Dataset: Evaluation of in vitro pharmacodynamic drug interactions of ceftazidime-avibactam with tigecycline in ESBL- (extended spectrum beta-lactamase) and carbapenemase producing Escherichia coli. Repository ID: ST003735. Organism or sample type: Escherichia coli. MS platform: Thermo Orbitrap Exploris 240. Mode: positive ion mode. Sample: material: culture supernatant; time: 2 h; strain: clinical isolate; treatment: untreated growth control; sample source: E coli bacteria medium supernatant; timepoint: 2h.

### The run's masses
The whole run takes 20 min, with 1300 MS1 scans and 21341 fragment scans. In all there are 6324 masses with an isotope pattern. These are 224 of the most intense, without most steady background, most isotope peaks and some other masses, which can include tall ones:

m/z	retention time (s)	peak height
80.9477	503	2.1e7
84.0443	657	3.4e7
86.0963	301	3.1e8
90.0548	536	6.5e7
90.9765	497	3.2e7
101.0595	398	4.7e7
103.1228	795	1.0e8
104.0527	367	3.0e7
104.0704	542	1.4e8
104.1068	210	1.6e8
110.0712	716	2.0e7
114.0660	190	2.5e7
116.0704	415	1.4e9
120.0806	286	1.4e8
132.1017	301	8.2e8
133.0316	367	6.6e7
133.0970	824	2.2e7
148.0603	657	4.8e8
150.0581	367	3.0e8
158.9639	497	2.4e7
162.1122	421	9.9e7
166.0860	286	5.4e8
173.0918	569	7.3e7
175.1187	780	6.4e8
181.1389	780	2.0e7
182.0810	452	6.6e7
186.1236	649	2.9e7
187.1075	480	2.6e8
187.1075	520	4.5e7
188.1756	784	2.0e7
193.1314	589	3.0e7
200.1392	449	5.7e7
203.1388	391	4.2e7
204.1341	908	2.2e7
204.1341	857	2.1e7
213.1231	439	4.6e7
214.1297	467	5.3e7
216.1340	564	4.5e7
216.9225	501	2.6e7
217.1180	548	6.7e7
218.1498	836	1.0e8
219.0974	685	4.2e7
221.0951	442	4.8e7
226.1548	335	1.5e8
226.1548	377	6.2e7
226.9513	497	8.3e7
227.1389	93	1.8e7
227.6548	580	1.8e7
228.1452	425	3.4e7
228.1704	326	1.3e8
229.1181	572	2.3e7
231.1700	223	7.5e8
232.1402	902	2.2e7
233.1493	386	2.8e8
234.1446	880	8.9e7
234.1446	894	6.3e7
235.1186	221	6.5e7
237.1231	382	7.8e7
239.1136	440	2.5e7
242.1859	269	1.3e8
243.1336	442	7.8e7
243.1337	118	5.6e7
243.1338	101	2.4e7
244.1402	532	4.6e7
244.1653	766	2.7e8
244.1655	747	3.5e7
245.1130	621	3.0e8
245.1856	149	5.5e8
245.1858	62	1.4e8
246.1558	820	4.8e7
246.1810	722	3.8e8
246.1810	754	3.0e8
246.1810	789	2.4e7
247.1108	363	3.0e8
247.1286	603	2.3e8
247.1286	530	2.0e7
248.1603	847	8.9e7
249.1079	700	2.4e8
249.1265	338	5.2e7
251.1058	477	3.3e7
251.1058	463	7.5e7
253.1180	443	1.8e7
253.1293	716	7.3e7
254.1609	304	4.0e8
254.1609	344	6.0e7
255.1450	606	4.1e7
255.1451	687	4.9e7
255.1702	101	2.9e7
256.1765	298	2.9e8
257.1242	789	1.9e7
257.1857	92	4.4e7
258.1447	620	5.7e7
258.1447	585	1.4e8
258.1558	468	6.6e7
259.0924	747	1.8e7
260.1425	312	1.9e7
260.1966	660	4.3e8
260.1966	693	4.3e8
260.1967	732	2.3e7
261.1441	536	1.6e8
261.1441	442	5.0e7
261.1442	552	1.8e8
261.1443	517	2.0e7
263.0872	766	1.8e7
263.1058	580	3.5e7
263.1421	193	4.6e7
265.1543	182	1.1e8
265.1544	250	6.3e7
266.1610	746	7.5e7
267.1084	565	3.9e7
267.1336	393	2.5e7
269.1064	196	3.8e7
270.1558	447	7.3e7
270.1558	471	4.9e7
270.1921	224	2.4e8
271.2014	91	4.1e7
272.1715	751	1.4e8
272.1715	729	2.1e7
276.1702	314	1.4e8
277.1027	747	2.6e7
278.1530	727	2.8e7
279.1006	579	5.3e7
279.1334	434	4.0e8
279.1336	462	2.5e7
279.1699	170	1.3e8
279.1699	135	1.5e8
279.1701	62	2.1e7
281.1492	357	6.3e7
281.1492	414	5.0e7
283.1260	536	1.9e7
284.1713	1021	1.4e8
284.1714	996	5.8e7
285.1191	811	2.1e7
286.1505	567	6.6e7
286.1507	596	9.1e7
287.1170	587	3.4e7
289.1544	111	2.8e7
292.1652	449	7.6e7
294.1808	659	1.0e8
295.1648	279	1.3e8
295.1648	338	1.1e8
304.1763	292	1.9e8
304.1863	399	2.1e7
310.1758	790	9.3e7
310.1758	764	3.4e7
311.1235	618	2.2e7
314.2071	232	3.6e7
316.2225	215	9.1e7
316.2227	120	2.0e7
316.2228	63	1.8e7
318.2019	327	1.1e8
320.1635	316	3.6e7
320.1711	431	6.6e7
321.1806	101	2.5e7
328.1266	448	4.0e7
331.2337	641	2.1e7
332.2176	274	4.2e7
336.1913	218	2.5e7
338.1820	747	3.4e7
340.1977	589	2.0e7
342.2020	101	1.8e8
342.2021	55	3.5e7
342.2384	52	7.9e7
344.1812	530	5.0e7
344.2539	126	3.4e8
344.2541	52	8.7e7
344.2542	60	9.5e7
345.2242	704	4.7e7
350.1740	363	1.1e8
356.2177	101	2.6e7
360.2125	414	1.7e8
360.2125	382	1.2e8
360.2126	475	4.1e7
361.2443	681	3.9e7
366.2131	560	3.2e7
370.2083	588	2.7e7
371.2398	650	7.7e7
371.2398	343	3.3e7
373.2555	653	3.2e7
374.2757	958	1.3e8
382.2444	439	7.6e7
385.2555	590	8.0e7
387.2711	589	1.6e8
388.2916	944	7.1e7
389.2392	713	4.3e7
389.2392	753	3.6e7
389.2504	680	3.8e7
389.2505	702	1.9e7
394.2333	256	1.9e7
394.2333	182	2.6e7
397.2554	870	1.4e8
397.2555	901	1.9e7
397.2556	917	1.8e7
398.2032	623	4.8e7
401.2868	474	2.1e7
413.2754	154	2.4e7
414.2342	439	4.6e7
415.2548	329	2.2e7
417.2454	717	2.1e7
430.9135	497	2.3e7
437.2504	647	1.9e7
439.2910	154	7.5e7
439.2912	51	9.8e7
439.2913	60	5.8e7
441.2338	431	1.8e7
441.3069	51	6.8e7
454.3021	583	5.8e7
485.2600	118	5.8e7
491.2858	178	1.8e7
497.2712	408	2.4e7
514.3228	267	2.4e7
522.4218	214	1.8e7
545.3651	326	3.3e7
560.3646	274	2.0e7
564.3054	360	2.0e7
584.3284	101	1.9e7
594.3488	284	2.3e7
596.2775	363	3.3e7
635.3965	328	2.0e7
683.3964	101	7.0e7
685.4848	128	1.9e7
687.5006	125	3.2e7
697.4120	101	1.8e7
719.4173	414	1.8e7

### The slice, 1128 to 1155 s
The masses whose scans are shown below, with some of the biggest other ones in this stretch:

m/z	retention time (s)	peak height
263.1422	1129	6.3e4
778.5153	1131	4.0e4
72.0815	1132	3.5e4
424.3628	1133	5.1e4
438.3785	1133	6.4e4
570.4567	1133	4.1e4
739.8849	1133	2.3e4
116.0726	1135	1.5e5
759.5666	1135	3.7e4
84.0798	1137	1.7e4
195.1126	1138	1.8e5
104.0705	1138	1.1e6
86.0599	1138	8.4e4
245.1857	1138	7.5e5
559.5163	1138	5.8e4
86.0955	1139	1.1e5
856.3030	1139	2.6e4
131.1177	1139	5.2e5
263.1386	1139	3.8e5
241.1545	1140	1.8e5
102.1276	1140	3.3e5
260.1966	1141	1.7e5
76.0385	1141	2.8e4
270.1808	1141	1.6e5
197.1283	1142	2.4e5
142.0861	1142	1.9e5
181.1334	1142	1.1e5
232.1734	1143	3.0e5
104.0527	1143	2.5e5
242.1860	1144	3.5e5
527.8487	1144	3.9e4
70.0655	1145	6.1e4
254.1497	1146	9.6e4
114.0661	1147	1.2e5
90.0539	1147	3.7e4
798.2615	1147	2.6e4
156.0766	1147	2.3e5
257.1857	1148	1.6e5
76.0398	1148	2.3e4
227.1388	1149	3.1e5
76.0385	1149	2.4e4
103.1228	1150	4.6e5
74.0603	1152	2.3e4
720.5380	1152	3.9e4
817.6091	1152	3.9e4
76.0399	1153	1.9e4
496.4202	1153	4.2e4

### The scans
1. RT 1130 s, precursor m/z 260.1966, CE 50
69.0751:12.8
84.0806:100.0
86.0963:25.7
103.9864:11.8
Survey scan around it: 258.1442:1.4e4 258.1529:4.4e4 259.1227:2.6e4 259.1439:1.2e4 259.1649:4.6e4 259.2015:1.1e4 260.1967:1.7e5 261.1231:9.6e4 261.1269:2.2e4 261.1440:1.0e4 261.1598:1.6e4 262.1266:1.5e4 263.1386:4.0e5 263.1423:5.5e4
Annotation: Ion formula C12H26N3O3+; adduct and structure open.
Peaks:
- 86.0963 = C5H12N+ (loss of C7H14N2O3)
- 84.0806 = C5H10N+ (loss of C7H16N2O3)

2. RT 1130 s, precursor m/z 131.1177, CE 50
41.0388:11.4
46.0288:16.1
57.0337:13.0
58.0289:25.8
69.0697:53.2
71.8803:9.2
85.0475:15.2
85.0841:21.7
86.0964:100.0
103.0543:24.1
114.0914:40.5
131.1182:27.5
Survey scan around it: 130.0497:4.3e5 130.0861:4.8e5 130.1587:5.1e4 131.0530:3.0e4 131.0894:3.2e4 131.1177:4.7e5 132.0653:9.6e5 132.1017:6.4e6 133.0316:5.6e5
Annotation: Likely formula C6H14N2O ([M+H]+, ion C6H15N2O+).
Peaks:
- 131.1182 = C6H15N2O+ precursor
- 114.0914 = C6H12NO+ (loss of NH3)
- 86.0964 = C5H12N+ (loss of CH3NO)
- 69.0697 = C5H9+ (loss of CH6N2O)
- 58.0289 = C2H4NO+ (loss of C4H11N)
- 57.0337 = C3H5O+ (loss of C3H10N2)
- 46.0288 = CH4NO+ (loss of C5H11N)
- 41.0388 = C3H5+ (loss of C3H10N2O)
Structure candidates for C6H14N2O [M+H]+, most likely first:
- N-(5-aminopentyl)formamide, NCCCCCNC=O: 45%
- none of these: 55%

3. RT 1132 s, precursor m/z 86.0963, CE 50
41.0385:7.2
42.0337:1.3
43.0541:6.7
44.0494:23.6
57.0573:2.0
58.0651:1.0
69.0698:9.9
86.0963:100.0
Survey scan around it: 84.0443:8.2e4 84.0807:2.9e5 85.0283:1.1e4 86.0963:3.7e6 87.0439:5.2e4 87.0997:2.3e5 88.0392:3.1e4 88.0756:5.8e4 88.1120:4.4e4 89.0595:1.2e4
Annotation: Ion formula C5H12N+; adduct and structure open.
Peaks:
- 86.0963 = C5H12N+ precursor
- 69.0698 = C5H9+ (loss of NH3)
- 58.0651 = C3H8N+ (loss of C2H4)
- 44.0494 = C2H6N+ (loss of C3H6)
- 43.0541 = C3H7+ (loss of C2H5N)
- 42.0337 = C2H4N+ (loss of C3H8)
- 41.0385 = C3H5+ (loss of C2H7N)

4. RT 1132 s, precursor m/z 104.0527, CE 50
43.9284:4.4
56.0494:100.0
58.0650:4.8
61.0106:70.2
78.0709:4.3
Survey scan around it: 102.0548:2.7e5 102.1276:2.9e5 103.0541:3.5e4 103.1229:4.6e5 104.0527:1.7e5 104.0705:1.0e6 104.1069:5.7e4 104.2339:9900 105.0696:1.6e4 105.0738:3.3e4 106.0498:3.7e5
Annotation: Likely formula C4H9NS ([M+H]+, ion C4H10NS+).
Peaks:
- 61.0106 = C2H5S+ (loss of C2H5N)
- 58.0650 = C3H8N+ (loss of CH2S)
- 56.0494 = C3H6N+ (loss of CH4S)
Structure candidates for C4H9NS [M+H]+, most likely first:
- CSCCC=N (in silico): 17%
- 1-(methylsulfanylmethyl)aziridine, CSCN1CC1: 10%
- N-(methylsulfanylmethyl)ethenamine, C=CNCSC: 5%
- none of these: 68%

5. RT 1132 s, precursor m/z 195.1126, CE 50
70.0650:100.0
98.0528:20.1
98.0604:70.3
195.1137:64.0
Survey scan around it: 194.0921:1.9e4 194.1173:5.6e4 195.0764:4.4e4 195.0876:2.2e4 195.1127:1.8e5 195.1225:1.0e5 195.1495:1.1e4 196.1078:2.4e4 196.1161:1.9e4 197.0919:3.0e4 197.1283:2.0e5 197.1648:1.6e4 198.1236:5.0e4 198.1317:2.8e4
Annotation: Ion formula C10H15N2O2+; adduct and structure open.
Peaks:
- 195.1137 = C10H15N2O2+ precursor
- 98.0604 = C5H8NO+ (loss of C5H7NO)
- 70.0650 = C4H8N+ (loss of C6H7NO2)

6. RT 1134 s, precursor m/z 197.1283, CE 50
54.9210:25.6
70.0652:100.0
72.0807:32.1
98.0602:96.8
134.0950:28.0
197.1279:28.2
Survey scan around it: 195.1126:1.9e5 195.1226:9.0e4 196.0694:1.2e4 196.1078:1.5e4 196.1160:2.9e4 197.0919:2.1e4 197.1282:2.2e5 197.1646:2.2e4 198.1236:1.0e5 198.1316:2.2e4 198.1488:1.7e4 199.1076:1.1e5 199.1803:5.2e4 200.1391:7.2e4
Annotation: Likely formula C10H16N2O2 ([M+H]+, ion C10H17N2O2+).
Peaks:
- 197.1279 = C10H17N2O2+ precursor
- 98.0602 = C5H8NO+ (loss of C5H9NO)
- 72.0807 = C4H10N+ (loss of C6H7NO2)
- 70.0652 = C4H8N+ (loss of C6H9NO2)
Structure candidates for C10H18N2O3 [M+H-H2O]+, most likely first:
- Valylproline, CC(C)C(N)C(=O)N1CCCC1C(=O)O: 15%
- none of these: 85%

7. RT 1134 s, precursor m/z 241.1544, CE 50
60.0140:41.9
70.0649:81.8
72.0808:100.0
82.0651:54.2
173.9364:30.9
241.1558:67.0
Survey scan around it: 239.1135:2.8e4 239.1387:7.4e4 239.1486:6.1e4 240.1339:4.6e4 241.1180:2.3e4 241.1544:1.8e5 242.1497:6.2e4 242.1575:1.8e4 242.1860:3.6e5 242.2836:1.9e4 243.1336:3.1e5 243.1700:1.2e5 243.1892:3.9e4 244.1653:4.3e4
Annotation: Likely formula C12H20N2O3 ([M+H]+, ion C12H21N2O3+).
Peaks:
- 241.1558 = C12H21N2O3+ precursor
- 82.0651 = C5H8N+ (loss of C7H13NO3)
- 72.0808 = C4H10N+ (loss of C8H11NO3)
- 70.0649 = C4H8N+ (loss of C8H13NO3)

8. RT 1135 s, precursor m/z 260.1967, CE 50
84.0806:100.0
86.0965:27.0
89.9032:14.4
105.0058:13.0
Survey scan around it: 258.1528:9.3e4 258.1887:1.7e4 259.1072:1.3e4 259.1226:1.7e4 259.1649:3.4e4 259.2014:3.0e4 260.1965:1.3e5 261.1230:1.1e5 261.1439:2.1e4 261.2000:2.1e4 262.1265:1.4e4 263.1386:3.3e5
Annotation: Ion formula probably C12H26N3O3+.
Peaks:
- 86.0965 = C5H12N+ (loss of C7H14N2O3)
- 84.0806 = C5H10N+ (loss of C7H16N2O3)

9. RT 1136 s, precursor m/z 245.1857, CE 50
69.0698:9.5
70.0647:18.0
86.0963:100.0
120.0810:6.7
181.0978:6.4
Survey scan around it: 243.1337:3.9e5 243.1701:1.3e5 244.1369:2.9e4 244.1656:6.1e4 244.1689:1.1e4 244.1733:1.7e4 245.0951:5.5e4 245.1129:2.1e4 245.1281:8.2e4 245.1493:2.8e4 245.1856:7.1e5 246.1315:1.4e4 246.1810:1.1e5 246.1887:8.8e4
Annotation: Tentatively H-Leu-Ile-OH, CCC(C)C(NC(=O)C(N)CC(C)C)C(=O)O or a related isomer (C12H24N2O3, [M+H]+).
Peaks:
- 120.0810 = C8H10N+
- 86.0963 = C5H12N+ (loss of C7H13NO3)
- 70.0647 = C4H8N+ (loss of C8H17NO3)
- 69.0698 = C5H9+ (loss of C7H16N2O3)

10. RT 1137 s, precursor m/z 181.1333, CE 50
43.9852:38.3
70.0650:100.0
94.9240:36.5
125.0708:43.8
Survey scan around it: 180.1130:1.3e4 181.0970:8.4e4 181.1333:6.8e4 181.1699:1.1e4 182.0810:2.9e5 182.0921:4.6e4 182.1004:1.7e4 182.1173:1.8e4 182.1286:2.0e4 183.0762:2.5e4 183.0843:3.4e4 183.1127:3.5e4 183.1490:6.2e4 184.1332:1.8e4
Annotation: Likely formula C10H16N2O ([M+H]+, ion C10H17N2O+). The spectrum may be mixed.
Peaks:
- 125.0708 = C6H9N2O+ (loss of C4H8)
- 70.0650 = C4H8N+ (loss of C6H9NO)

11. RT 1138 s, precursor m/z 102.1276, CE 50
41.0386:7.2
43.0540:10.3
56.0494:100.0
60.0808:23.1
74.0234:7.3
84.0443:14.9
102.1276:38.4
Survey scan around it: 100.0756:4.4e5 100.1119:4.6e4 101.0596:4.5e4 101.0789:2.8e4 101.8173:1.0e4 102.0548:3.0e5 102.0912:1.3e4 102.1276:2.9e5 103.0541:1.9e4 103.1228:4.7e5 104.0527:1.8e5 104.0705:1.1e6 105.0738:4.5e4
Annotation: Likely formula C6H15N ([M+H]+, ion C6H16N+). The spectrum may be mixed.

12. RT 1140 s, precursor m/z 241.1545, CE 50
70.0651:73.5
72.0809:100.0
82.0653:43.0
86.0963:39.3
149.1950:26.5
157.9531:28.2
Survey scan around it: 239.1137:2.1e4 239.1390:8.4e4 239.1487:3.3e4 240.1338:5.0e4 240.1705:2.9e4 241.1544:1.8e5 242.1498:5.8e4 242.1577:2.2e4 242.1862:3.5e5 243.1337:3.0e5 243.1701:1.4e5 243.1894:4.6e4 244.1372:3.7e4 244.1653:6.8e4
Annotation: Likely formula C12H20N2O3 ([M+H]+, ion C12H21N2O3+).
Peaks:
- 86.0963 = C5H12N+ (loss of C7H9NO3)
- 82.0653 = C5H8N+ (loss of C7H13NO3)
- 72.0809 = C4H10N+ (loss of C8H11NO3)
- 70.0651 = C4H8N+ (loss of C8H13NO3)

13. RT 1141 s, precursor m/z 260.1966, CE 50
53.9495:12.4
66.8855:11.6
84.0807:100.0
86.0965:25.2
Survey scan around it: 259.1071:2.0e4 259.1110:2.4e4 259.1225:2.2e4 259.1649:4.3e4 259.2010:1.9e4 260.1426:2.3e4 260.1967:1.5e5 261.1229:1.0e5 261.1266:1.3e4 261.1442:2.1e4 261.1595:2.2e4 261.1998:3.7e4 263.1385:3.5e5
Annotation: Ion formula probably C12H26N3O3+.
Peaks:
- 86.0965 = C5H12N+ (loss of C7H14N2O3)
- 84.0807 = C5H10N+ (loss of C7H16N2O3)

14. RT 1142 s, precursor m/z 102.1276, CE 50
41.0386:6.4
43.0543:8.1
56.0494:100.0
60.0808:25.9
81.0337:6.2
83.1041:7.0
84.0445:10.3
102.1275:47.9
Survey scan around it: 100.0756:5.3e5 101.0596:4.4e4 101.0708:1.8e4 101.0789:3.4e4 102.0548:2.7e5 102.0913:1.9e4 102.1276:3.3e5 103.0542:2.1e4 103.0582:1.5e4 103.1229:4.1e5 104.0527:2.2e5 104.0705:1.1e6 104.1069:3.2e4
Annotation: Ion formula C6H16N+; adduct and structure open.

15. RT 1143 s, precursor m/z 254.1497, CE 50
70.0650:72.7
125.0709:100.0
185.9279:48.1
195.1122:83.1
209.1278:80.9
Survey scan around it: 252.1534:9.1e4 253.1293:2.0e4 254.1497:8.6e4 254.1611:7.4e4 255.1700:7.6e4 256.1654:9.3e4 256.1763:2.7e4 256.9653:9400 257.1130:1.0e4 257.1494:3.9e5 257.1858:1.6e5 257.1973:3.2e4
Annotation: Ion formula probably C12H20N3O3+.
Peaks:
- 209.1278 = C11H17N2O2+ (loss of CH3NO)
- 195.1122 = C10H15N2O2+ (loss of C2H5NO)
- 125.0709 = C6H9N2O+ (loss of C6H11NO2)
- 70.0650 = C4H8N+ (loss of C8H12N2O3)

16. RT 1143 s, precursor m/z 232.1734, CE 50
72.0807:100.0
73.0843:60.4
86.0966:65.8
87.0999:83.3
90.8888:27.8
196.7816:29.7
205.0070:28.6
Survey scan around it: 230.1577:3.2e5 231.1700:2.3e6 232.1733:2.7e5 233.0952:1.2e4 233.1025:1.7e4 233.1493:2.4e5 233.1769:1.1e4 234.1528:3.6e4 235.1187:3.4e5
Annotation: Ion formula C11H23N2O3+; adduct and structure open. The selected precursor is its M+1 isotope peak.

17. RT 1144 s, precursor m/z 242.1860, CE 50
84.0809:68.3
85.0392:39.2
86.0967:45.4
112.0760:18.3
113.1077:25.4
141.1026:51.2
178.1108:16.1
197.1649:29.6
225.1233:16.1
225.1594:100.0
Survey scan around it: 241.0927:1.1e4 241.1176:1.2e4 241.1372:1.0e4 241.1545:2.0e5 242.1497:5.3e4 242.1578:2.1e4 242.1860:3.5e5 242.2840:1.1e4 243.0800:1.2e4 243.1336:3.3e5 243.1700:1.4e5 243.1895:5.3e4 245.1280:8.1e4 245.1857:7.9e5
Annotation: Likely formula C12H23N3O2 ([M+H]+, ion C12H24N3O2+).
Peaks:
- 225.1594 = C12H21N2O2+ (loss of NH3)
- 197.1649 = C11H21N2O+ (loss of CH3NO)
- 178.1108 = C10H14N2O+•
- 141.1026 = C7H13N2O+ (loss of C5H11NO)
- 113.1077 = C6H13N2+ (loss of C6H11NO2)
- 112.0760 = C6H10NO+ (loss of C6H14N2O)
- 86.0967 = C5H12N+ (loss of C7H12N2O2)
- 85.0392 = C3H5N2O+ (loss of C9H19NO)
- 84.0809 = C5H10N+ (loss of C7H14N2O2)
Structure candidates for C12H23N3O2 [M+H]+, most likely first:
- 3-(4-aminobutyl)-6-(2-methylpropyl)piperazine-2,5-dione, CC(C)CC1NC(=O)C(CCCCN)NC1=O: 34%
- 3-(4-aminobutyl)-6-[(2S)-butan-2-yl]piperazine-2,5-dione, CCC(C)C1NC(=O)C(CCCCN)NC1=O (in silico): 12%
- none of these: 54%

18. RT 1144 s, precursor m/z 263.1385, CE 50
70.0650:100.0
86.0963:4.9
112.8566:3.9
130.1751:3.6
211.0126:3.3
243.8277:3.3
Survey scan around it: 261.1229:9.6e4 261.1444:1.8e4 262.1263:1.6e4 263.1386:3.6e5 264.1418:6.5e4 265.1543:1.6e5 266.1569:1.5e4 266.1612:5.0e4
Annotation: Likely formula C14H18N2O3 ([M+H]+, ion C14H19N2O3+). This scan alone may not settle the call.
Peaks:
- 86.0963 = C5H12N+ (loss of C9H7NO3)
- 70.0650 = C4H8N+ (loss of C10H11NO3)
Structure candidates for C14H18N2O3 [M+H]+, most likely first:
- Prolylyphenylalanine, O=C(O)C(Cc1ccccc1)NC(=O)C1CCCN1: 29%
- none of these: 71%

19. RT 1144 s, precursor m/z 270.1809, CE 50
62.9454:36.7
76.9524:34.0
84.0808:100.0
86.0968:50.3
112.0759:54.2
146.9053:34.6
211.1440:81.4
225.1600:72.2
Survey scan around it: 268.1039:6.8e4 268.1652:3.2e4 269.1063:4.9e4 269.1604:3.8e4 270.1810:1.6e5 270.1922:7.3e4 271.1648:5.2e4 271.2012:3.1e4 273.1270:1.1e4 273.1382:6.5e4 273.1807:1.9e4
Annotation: Ion formula probably C13H24N3O3+.
Peaks:
- 225.1600 = C12H21N2O2+ (loss of CH3NO)
- 211.1440 = C11H19N2O2+ (loss of C2H5NO)
- 112.0759 = C6H10NO+ (loss of C7H14N2O2)
- 86.0968 = C5H12N+ (loss of C8H12N2O3)
- 84.0808 = C5H10N+ (loss of C8H14N2O3)

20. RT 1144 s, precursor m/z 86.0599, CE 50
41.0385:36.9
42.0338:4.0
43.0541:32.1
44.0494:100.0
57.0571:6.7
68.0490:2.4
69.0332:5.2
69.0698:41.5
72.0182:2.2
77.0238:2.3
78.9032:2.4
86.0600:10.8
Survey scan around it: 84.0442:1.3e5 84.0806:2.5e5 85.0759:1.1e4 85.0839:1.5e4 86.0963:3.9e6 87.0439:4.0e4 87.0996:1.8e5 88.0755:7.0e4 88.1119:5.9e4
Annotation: Likely formula C4H7NO ([M+H]+, ion C4H8NO+). The spectrum may be mixed.
Peaks:
- 86.0600 = C4H8NO+ precursor
- 69.0332 = C4H5O+ (loss of NH3)
- 44.0494 = C2H6N+ (loss of C2H2O)
- 43.0541 = C3H7+ (loss of HNCO)
- 42.0338 = C2H4N+ (loss of C2H4O)
- 41.0385 = C3H5+ (loss of CH3NO)
Structure candidates for C4H7NO [M+H]+, most likely first:
- pyrrolidin-3-one, O=C1CCNC1: 10%
- 2-methylazetidin-3-one, CC1NCC1=O: 3%
- none of these: 87%

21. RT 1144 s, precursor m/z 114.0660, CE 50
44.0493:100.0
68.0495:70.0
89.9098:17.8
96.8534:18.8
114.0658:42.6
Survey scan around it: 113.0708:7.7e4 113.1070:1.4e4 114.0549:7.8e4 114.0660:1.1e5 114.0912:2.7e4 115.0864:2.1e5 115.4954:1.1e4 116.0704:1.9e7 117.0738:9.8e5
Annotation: Likely formula C4H7N3O ([M+H]+, ion C4H8N3O+).

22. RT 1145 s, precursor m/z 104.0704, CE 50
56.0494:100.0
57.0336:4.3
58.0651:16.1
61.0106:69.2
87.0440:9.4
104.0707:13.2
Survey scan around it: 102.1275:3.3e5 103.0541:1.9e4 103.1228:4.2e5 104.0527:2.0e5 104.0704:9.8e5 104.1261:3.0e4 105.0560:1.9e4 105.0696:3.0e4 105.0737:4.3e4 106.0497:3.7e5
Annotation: Likely formula C4H9NO2 ([M+H]+, ion C4H10NO2+).
Peaks:
- 104.0707 = C4H10NO2+ precursor
- 87.0440 = C4H7O2+ (loss of NH3)
- 58.0651 = C3H8N+ (loss of CH2O2)
- 57.0336 = C3H5O+ (loss of CH5NO)
- 56.0494 = C3H6N+ (loss of CH4O2)
Structure candidates for C4H9NO2 [M+H]+, most likely first:
- (3-aminooxetan-3-yl)methanol, NC1(CO)COC1: 11%
- none of these: 89%

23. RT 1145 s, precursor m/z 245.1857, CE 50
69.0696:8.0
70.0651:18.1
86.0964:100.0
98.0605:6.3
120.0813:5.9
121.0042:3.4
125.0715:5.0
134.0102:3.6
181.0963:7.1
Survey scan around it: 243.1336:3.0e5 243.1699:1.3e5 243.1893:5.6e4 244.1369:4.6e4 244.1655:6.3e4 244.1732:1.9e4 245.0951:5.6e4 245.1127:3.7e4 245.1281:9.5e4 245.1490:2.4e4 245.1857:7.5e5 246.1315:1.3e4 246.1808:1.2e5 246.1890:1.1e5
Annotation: Tentatively H-Leu-Ile-OH, CCC(C)C(NC(=O)C(N)CC(C)C)C(=O)O or a related isomer (C12H24N2O3, [M+H]+). Class: Carboxylic acids and derivatives.
Peaks:
- 125.0715 = C6H9N2O+
- 120.0813 = C8H10N+
- 98.0605 = C5H8NO+ (loss of C7H17NO2)
- 86.0964 = C5H12N+ (loss of C7H13NO3)
- 70.0651 = C4H8N+ (loss of C8H17NO3)
- 69.0696 = C5H9+ (loss of C7H16N2O3)

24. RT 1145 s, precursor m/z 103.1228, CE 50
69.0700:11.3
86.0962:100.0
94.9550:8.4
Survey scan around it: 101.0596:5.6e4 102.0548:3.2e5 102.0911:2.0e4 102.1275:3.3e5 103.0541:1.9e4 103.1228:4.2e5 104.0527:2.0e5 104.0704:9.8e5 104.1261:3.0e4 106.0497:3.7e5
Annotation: Likely formula C5H14N2 ([M+H]+, ion C5H15N2+).
Peaks:
- 86.0962 = C5H12N+ (loss of NH3)
Structure candidates for C5H14N2 [M+H]+, most likely first:
- Cadaverine, NCCCCCN: 8%
- Dimethylaminopropylamine, CN(C)CCCN: 8%
- N-Isopropylethylenediamine, CC(C)NCCN: 6%
- N'-methyl-N'-propan-2-ylmethanediamine, CC(C)N(C)CN: 5%
- 2-methylbutane-1,1-diamine, CCC(C)C(N)N: 4%
- none of these: 69%

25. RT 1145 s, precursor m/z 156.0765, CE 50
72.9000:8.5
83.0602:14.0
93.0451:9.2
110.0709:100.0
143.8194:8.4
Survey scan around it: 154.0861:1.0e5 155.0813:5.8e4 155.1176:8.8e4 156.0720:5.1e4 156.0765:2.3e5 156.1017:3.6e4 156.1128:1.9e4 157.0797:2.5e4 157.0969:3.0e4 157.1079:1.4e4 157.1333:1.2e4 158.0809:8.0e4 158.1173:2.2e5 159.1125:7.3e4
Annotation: Likely formula C6H9N3O2 ([M+H]+, ion C6H10N3O2+).
Peaks:
- 110.0709 = C5H8N3+ (loss of CH2O2)
- 93.0451 = C5H5N2+ (loss of CH5NO2)
- 83.0602 = C4H7N2+ (loss of C2H3NO2)
Structure candidates for C6H9N3O2 [M+H]+, most likely first:
- histidine, NC(Cc1c[nH]cn1)C(=O)O: 40%
- none of these: 60%

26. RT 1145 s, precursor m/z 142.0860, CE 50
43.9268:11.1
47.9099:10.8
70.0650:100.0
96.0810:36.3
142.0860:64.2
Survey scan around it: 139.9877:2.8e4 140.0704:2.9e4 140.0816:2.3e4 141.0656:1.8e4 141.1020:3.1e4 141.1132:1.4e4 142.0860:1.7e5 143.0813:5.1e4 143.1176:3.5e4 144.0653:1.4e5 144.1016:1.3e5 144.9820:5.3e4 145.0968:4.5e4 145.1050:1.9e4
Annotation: Likely formula C7H11NO2 ([M+H]+, ion C7H12NO2+).
Peaks:
- 142.0860 = C7H12NO2+ precursor
- 96.0810 = C6H10N+ (loss of CH2O2)
- 70.0650 = C4H8N+ (loss of C3H4O2)

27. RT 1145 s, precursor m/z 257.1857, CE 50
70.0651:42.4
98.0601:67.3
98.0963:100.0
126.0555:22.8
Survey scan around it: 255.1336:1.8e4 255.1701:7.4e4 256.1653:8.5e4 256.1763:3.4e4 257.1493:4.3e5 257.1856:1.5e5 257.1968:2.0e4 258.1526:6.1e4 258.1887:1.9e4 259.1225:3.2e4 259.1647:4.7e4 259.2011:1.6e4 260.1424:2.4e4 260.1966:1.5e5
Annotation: Ion formula probably C13H25N2O3+. The spectrum may be mixed.
Peaks:
- 126.0555 = C6H8NO2+ (loss of C7H17NO)
- 98.0963 = C6H12N+ (loss of C7H13NO3)
- 98.0601 = C5H8NO+ (loss of C8H17NO2)
- 70.0651 = C4H8N+ (loss of C9H17NO3)

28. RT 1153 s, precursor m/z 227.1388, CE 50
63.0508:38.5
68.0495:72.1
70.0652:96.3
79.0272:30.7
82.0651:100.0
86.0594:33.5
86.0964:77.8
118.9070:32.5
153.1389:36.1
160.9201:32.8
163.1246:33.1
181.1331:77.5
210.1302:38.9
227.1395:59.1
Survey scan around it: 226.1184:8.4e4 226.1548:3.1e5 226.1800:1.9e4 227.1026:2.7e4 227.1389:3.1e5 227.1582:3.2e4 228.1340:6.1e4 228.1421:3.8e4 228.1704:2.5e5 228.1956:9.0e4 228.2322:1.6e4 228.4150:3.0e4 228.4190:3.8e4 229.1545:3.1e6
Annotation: Likely formula C11H18N2O3 ([M+H]+, ion C11H19N2O3+).
Peaks:
- 227.1395 = C11H19N2O3+ precursor
- 181.1331 = C10H17N2O+ (loss of CH2O2)
- 153.1389 = C9H17N2+ (loss of C2H2O3)
- 86.0964 = C5H12N+ (loss of C6H7NO3)
- 86.0594 = C4H8NO+ (loss of C7H11NO2)
- 82.0651 = C5H8N+ (loss of C6H11NO3)
- 70.0652 = C4H8N+ (loss of C7H11NO3)
- 68.0495 = C4H6N+ (loss of C7H13NO3)

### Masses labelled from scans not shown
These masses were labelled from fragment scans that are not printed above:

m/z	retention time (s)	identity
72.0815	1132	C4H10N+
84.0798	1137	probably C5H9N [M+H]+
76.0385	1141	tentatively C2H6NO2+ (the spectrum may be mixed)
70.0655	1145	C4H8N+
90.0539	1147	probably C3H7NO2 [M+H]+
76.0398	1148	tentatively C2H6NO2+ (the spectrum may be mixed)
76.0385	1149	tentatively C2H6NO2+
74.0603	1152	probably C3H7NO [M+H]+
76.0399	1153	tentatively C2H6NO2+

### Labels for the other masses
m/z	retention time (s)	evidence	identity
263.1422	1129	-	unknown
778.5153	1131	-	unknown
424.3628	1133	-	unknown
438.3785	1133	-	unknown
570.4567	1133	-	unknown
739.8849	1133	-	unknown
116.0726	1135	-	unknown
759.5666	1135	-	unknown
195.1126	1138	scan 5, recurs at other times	C10H15N2O2+ (perhaps background, or a peak's tail)
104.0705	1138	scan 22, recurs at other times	probably C4H9NO2 [M+H]+ (perhaps background, or a peak's tail)
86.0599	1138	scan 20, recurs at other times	probably C4H7NO [M+H]+ (the spectrum may be mixed) (perhaps background, or a peak's tail)
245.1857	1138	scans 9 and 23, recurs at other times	tentatively H-Leu-Ile-OH or an isomer, C12H24N2O3 [M+H]+ (perhaps background, or a peak's tail)
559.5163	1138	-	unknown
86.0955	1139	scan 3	C5H12N+
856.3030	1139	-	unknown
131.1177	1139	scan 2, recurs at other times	probably C6H14N2O [M+H]+ (perhaps background, or a peak's tail)
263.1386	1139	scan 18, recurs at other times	probably C14H18N2O3 [M+H]+ (perhaps background, or a peak's tail)
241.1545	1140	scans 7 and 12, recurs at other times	probably C12H20N2O3 [M+H]+ (perhaps background, or a peak's tail)
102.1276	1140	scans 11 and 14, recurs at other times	probably C6H15N [M+H]+ (the spectrum may be mixed) (perhaps background, or a peak's tail)
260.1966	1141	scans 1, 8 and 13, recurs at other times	C12H26N3O3+ (perhaps background, or a peak's tail)
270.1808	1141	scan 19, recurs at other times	tentatively C13H24N3O3+ (perhaps background, or a peak's tail)
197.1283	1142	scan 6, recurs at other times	probably C10H16N2O2 [M+H]+ (perhaps background, or a peak's tail)
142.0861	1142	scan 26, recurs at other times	probably C7H11NO2 [M+H]+ (perhaps background, or a peak's tail)
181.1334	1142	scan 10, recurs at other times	probably C10H16N2O [M+H]+ (the spectrum may be mixed) (perhaps background, or a peak's tail)
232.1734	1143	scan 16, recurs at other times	perhaps an isotope peak of C11H23N2O3+ (perhaps background, or a peak's tail)
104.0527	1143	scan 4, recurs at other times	probably C4H9NS [M+H]+ (perhaps background, or a peak's tail)
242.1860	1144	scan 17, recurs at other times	probably C12H23N3O2 [M+H]+ (perhaps background, or a peak's tail)
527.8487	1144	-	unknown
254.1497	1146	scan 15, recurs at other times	tentatively C12H20N3O3+ (perhaps background, or a peak's tail)
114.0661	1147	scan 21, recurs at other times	probably C4H7N3O [M+H]+ (perhaps background, or a peak's tail)
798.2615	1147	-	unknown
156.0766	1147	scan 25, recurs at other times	probably C6H9N3O2 [M+H]+ (perhaps background, or a peak's tail)
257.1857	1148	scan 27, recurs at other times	tentatively C13H25N2O3+ (the spectrum may be mixed) (perhaps background, or a peak's tail)
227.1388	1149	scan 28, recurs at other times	probably C11H18N2O3 [M+H]+ (perhaps background, or a peak's tail)
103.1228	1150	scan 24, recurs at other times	probably C5H14N2 [M+H]+ (perhaps background, or a peak's tail)
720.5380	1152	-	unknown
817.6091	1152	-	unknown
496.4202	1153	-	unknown